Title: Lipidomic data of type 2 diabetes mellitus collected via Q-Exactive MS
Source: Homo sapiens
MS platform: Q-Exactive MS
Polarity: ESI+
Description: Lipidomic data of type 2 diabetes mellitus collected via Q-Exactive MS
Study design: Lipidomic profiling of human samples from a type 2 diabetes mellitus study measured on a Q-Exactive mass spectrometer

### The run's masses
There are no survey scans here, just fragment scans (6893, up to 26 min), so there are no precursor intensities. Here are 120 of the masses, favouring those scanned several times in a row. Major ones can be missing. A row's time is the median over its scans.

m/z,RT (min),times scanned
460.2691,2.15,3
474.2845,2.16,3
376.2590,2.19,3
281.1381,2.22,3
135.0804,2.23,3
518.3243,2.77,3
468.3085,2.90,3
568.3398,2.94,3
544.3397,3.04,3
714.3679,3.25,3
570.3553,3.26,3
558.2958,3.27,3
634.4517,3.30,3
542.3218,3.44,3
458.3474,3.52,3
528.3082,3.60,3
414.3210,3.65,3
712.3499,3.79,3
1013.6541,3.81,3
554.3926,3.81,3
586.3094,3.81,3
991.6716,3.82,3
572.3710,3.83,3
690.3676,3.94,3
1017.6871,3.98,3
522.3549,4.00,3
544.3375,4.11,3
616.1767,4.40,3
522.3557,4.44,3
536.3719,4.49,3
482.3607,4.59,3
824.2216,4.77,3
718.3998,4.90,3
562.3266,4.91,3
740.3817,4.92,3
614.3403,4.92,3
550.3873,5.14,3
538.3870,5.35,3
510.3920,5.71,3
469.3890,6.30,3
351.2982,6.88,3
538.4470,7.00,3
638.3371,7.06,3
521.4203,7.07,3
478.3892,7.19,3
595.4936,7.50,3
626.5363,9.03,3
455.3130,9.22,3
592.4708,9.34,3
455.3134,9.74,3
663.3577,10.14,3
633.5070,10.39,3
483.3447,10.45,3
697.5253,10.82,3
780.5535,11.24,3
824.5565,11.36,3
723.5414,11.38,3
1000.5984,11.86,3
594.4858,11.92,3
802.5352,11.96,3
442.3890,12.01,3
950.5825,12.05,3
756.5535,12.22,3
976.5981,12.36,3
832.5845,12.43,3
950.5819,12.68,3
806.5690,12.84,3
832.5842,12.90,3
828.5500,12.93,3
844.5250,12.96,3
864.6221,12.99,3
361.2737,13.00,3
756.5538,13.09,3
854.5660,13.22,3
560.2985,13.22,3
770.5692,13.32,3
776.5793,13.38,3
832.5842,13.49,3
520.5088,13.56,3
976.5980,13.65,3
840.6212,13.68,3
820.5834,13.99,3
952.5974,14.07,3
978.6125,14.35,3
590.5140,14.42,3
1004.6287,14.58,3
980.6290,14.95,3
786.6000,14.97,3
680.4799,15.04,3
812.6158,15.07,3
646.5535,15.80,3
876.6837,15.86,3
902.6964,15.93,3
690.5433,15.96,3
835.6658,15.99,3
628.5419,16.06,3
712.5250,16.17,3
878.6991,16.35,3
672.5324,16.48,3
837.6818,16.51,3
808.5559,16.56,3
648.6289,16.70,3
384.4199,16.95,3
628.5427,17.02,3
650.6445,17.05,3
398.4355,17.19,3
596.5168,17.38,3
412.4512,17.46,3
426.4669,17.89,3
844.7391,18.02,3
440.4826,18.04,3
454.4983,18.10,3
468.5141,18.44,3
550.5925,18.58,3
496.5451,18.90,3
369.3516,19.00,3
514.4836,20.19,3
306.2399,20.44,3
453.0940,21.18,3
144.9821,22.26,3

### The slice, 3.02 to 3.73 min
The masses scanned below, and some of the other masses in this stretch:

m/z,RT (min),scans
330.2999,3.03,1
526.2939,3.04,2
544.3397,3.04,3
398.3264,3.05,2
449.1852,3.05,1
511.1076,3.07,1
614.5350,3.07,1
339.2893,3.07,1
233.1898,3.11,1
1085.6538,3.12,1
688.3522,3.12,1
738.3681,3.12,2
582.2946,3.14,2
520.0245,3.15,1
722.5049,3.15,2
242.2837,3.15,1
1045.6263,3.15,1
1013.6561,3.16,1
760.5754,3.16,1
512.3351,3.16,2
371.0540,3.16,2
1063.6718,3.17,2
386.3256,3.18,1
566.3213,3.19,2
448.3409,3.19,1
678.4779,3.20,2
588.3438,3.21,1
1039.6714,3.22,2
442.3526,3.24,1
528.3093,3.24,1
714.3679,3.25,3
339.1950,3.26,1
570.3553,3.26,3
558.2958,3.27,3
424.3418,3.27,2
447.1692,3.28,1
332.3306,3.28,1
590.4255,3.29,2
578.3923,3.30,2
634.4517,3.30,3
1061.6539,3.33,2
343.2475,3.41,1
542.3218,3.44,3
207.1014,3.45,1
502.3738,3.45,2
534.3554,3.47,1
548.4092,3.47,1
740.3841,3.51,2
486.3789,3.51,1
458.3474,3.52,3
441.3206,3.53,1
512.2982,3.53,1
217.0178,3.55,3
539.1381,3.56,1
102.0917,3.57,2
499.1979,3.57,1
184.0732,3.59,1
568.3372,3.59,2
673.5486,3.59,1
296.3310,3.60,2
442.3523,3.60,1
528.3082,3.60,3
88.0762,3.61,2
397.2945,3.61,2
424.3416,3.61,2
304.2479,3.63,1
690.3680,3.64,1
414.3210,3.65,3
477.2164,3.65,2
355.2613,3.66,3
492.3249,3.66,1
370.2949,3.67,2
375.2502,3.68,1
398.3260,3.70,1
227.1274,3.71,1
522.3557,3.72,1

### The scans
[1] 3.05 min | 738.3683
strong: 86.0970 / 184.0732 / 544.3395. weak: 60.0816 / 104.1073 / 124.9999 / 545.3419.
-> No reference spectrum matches. No formula scored well. By mass alone: 104.1073 C5H14NO+, 86.0970 C5H12N+.

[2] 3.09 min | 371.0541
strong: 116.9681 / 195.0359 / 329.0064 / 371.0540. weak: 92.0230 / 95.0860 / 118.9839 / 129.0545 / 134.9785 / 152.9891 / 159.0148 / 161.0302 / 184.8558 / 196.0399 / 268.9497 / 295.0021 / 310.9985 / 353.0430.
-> Reads as metal adduct ion.

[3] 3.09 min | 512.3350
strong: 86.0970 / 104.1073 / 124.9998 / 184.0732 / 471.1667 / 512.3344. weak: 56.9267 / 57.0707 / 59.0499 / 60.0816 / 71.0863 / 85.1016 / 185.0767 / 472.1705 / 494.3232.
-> Assigned product ions: 184.0732 C5H15NO4P+, 104.1073 C5H14NO+. A weak lead: LPC 16:0;O, C24H50NO8P, [M+H]+.

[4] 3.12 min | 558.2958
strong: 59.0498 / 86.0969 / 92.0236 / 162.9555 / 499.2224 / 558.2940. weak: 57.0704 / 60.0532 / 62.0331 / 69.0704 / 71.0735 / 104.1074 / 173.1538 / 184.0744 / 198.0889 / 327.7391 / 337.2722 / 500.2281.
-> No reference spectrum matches. Tentative formulas, best first: C29H46NNaO6P+ 0.08. By mass alone: 173.1538 C10H21O2+, 104.1074 C5H14NO+, 86.0969 C5H12N+, 59.0498 C3H7O+.

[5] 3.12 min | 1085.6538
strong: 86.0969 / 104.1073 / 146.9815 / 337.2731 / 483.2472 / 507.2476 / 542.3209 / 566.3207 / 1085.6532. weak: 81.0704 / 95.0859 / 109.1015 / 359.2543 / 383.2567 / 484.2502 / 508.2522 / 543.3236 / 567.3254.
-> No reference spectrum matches. No formula scored well. By mass alone: 104.1073 C5H14NO+, 95.0859 C7H11+, 86.0969 C5H12N+, 81.0704 C6H9+.

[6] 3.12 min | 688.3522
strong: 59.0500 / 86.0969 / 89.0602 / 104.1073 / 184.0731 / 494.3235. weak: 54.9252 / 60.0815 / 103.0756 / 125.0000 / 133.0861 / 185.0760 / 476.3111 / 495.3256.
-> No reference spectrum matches. No formula scored well. By mass alone: 104.1073 C5H14NO+, 89.0602 C4H9O2+, 86.0969 C5H12N+, 60.0815 C3H10N+.

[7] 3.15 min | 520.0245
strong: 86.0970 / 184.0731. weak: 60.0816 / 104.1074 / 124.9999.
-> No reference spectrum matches. Tentative formulas, best first: C14H20NO16P2+ 0.09. By mass alone: 86.0970 C5H12N+.

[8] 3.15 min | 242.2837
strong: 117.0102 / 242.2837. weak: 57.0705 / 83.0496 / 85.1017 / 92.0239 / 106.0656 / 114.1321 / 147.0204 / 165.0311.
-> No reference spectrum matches. No formula scored well. By mass alone: 85.1017 C6H13+, 57.0705 C4H9+.

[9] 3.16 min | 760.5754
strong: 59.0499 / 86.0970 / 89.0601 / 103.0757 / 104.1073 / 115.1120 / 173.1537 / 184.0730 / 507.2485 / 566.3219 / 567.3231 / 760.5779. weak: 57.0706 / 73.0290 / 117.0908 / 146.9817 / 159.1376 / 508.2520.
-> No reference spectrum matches. No formula scored well. By mass alone: 115.1120 C7H15O+, 104.1073 C5H14NO+, 103.0757 C5H11O2+, 89.0601 C4H9O2+, 86.0970 C5H12N+.

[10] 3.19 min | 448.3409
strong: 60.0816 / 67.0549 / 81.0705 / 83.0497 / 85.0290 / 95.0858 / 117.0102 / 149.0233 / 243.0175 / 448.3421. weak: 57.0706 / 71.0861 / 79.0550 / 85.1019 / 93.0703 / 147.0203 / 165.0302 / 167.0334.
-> Assigned product ions: 149.0233 C8H5O3+, 95.0858 C7H11+, 85.0290 C4H5O2+, 83.0497 C5H7O+, 81.0705 C6H9+, 60.0816 C3H10N+. Composition C27H46NO4+; not identified further.

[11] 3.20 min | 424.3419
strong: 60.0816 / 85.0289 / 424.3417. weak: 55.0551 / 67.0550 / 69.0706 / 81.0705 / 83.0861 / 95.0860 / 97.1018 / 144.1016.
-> Fragment formulas: 85.0289 C4H5O2+, 69.0706 C5H9+, 60.0816 C3H10N+. Composition C25H46NO4+; not identified further. Likely class: Fatty Acyls.

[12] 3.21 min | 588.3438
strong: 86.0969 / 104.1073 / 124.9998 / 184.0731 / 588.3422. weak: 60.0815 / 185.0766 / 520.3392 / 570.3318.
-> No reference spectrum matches. No formula scored well. By mass alone: 104.1073 C5H14NO+, 86.0969 C5H12N+, 60.0815 C3H10N+.

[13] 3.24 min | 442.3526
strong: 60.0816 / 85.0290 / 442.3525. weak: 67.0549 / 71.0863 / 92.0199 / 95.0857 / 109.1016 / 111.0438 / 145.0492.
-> Fragment formulas: 95.0857 C7H11+, 85.0290 C4H5O2+, 60.0816 C3H10N+. Fragments are those of a acylcarnitine. Mass fits CAR 18:1;O, C25H47NO5, as [M+H]+.

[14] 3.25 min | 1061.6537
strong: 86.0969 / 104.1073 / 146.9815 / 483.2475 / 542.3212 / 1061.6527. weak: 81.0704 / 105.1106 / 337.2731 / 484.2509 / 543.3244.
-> Composition C52H100N2NaO14P2+; not identified further. Likely class: Glycerophospholipids.

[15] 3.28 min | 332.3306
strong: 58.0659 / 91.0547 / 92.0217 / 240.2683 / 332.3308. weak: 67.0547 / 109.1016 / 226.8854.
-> [M]+ of C23H42N: Benzyl-dimethyl-tetradecylammonium, CCCCCCCCCCCCCC[N+](C)(C)Cc1ccccc1, or an isomer much like it. Likely class: Benzene and substituted derivatives.

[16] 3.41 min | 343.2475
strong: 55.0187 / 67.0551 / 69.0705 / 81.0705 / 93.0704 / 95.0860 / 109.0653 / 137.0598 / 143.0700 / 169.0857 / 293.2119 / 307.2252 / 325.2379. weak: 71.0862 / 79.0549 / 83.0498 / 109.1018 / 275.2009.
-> C19H35O5+; most likely C19H34O5 as [M+H]+. No structure assigned.

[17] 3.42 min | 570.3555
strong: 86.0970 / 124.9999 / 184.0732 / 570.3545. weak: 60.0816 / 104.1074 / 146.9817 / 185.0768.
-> Assigned product ions: 184.0732 C5H15NO4P+, 86.0970 C5H12N+. Composition C30H53NO7P+; not identified further.

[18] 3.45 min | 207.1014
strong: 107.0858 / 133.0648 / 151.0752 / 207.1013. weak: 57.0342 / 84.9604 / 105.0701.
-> Assigned product ions: 151.0752 C9H11O2+, 133.0648 C9H9O+, 107.0858 C8H11+. Composition C12H15O3+; not identified further.

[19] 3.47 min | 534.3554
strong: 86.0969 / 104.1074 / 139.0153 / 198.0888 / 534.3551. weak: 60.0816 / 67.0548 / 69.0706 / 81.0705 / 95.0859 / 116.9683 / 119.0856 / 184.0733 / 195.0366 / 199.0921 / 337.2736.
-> Assigned product ions: 198.0888 C6H17NO4P+, 104.1074 C5H14NO+. C27H53NO7P+; most likely C27H53NO7P as [M]+. No structure assigned. Likely class: Glycerophospholipids.
Possible structures for C27H53NO7P [M]+ (probability):
- CCCCCC=CCC=CCCCCCCCC(=O)OCC(O)COP(=O)(OC)OCC[N+](C)(C)C (in silico), p=16%
- CCCCCC=CCC=CCCCCCCCC(=O)OC(CO)COP(=O)(OC)OCC[N+](C)(C)C (in silico), p=4%
- something else, p=80%

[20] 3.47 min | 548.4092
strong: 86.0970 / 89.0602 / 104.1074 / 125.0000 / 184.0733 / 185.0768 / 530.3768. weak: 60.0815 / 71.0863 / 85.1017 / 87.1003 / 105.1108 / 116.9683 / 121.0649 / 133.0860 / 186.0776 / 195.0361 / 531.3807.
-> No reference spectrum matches. No formula scored well. By mass alone: 133.0860 C6H13O3+, 104.1074 C5H14NO+, 89.0602 C4H9O2+, 86.0970 C5H12N+, 60.0815 C3H10N+.

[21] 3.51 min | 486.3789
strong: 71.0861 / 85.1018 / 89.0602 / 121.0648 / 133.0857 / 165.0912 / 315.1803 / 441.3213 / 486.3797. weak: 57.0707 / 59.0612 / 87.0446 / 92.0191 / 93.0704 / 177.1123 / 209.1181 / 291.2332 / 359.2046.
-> C27H52NO6+; most likely C27H48O6 as [M+NH4]+. No structure assigned.

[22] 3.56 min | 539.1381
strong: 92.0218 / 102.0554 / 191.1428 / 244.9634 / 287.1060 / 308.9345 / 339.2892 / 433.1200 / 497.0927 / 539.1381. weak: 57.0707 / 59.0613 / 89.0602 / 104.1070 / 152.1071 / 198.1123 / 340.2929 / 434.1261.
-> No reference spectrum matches. No formula scored well. Precursor loses C3H6 to 497.0927. By mass alone: 102.0554 C4H8NO2+, 89.0602 C4H9O2+.

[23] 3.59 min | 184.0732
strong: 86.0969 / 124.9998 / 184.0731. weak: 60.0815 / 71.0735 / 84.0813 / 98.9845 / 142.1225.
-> Assigned product ions: 124.9998 C2H6O4P+, 86.0969 C5H12N+. Composition C5H15NO4P+; not identified further.
Possible structures for C5H14NO4P [M]+ (probability):
- Phosphocholine, C[N+](C)(C)CCOP(=O)([O-])O, p=48%
- something else, p=52%

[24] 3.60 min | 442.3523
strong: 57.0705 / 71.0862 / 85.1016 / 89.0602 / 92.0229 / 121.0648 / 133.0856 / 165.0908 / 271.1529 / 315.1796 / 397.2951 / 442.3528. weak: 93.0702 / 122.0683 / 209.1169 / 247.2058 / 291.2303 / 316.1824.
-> C25H48NO5+; most likely C25H44O5 as [M+NH4]+. No structure assigned.

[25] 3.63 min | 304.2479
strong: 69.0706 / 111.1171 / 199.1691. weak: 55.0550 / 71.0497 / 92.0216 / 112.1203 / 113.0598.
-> Composition C16H34NO4+; not identified further.

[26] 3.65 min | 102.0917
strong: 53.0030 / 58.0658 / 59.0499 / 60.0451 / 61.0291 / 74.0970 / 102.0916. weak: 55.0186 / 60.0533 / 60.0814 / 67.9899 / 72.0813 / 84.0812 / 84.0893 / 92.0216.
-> Assigned product ions: 84.0812 C5H10N+, 74.0970 C4H12N+, 72.0813 C4H10N+, 60.0451 C2H6NO+, 59.0499 C3H7O+, 58.0658 C3H8N+. Best ion formula, uncertain: C5H12NO+.

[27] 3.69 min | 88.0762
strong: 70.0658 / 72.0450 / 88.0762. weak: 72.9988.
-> Fragments: 72.0450 C3H6NO+, 70.0658 C4H8N+. C4H10NO+; most likely C4H9NO as [M+H]+. No structure assigned.

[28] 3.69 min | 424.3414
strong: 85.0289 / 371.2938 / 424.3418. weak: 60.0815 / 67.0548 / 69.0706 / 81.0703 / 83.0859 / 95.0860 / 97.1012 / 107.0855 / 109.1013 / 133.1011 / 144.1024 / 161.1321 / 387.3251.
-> Peaks explained: 95.0860 C7H11+, 85.0289 C4H5O2+, 60.0815 C3H10N+. Composition C25H46NO4+; not identified further.

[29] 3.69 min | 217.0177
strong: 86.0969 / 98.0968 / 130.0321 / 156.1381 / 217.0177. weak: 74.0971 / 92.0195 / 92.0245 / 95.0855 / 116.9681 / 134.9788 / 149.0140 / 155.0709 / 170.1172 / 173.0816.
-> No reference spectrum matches. No formula scored well. By mass alone: 92.0245 C4H2N3+.

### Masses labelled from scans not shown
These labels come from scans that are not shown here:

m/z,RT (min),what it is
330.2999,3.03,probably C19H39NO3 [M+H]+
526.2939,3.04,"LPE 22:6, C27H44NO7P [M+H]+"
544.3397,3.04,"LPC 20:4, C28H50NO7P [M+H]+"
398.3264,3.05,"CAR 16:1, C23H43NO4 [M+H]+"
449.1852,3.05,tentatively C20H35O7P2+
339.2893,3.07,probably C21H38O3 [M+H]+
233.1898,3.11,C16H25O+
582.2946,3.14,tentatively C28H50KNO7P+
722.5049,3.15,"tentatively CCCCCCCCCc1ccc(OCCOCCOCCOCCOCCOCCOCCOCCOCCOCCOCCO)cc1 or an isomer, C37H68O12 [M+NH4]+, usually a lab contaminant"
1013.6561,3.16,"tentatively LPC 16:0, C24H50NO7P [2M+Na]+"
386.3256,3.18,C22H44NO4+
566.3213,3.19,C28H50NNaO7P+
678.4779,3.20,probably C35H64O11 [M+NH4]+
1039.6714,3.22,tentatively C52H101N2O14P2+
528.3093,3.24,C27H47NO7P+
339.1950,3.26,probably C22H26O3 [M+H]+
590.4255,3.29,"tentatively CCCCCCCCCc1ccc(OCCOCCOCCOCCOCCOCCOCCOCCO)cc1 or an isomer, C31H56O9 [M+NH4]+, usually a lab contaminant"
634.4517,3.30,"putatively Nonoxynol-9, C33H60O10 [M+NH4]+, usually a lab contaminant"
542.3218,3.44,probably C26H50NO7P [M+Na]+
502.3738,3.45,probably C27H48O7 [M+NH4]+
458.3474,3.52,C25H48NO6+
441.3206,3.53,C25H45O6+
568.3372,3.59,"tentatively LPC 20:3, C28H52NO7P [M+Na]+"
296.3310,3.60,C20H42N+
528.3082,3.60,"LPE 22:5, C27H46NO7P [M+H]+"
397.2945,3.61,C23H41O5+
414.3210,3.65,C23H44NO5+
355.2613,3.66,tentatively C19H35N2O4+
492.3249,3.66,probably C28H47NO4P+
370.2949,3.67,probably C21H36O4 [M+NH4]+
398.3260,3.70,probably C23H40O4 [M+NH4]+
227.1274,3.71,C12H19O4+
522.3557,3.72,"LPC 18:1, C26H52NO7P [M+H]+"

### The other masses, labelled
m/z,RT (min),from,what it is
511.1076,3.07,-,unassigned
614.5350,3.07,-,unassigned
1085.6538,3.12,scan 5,unassigned
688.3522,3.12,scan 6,unassigned
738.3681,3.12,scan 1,unassigned
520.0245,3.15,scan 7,unassigned
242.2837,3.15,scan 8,unassigned
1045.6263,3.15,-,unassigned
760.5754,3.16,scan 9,unassigned
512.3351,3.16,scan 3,"tentatively LPC 16:0;O, C24H50NO8P [M+H]+"
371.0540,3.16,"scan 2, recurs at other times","probably a metal adduct ion (perhaps background, or a peak's tail)"
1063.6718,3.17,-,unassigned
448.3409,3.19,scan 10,C27H46NO4+
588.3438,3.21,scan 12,unassigned
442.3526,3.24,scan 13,"CAR 18:1;O, C25H47NO5 [M+H]+"
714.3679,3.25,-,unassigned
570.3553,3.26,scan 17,C30H53NO7P+
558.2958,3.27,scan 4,unassigned
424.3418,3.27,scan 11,C25H46NO4+
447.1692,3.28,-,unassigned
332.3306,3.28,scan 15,"Benzyl-dimethyl-tetradecylammonium or an isomer, C23H42N [M]+, usually a lab contaminant"
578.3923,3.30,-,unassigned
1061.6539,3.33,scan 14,C52H100N2NaO14P2+
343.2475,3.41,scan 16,probably C19H34O5 [M+H]+
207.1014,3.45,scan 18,C12H15O3+
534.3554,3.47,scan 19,probably C27H53NO7P [M]+
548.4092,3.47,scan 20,unassigned
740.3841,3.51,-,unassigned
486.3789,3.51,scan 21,probably C27H48O6 [M+NH4]+
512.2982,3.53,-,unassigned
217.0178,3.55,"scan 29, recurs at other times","unassigned (perhaps background, or a peak's tail)"
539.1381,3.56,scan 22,unassigned
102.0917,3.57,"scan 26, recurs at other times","tentatively C5H12NO+ (perhaps background, or a peak's tail)"
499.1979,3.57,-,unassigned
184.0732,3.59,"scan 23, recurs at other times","C5H15NO4P+ (perhaps background, or a peak's tail)"
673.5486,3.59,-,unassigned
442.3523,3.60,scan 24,probably C25H44O5 [M+NH4]+
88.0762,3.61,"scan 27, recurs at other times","probably C4H9NO [M+H]+ (perhaps background, or a peak's tail)"
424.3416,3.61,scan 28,C25H46NO4+
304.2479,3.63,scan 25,C16H34NO4+
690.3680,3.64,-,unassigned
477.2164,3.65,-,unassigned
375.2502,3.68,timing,probably [M+Na]+ of the molecule that gives 370.2949 (C21H36O4)

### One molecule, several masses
- At 3.67 min, 2 masses probably come from one molecule, C21H36O4: 370.2949 [M+NH4]+ and 375.2502 [M+Na]+.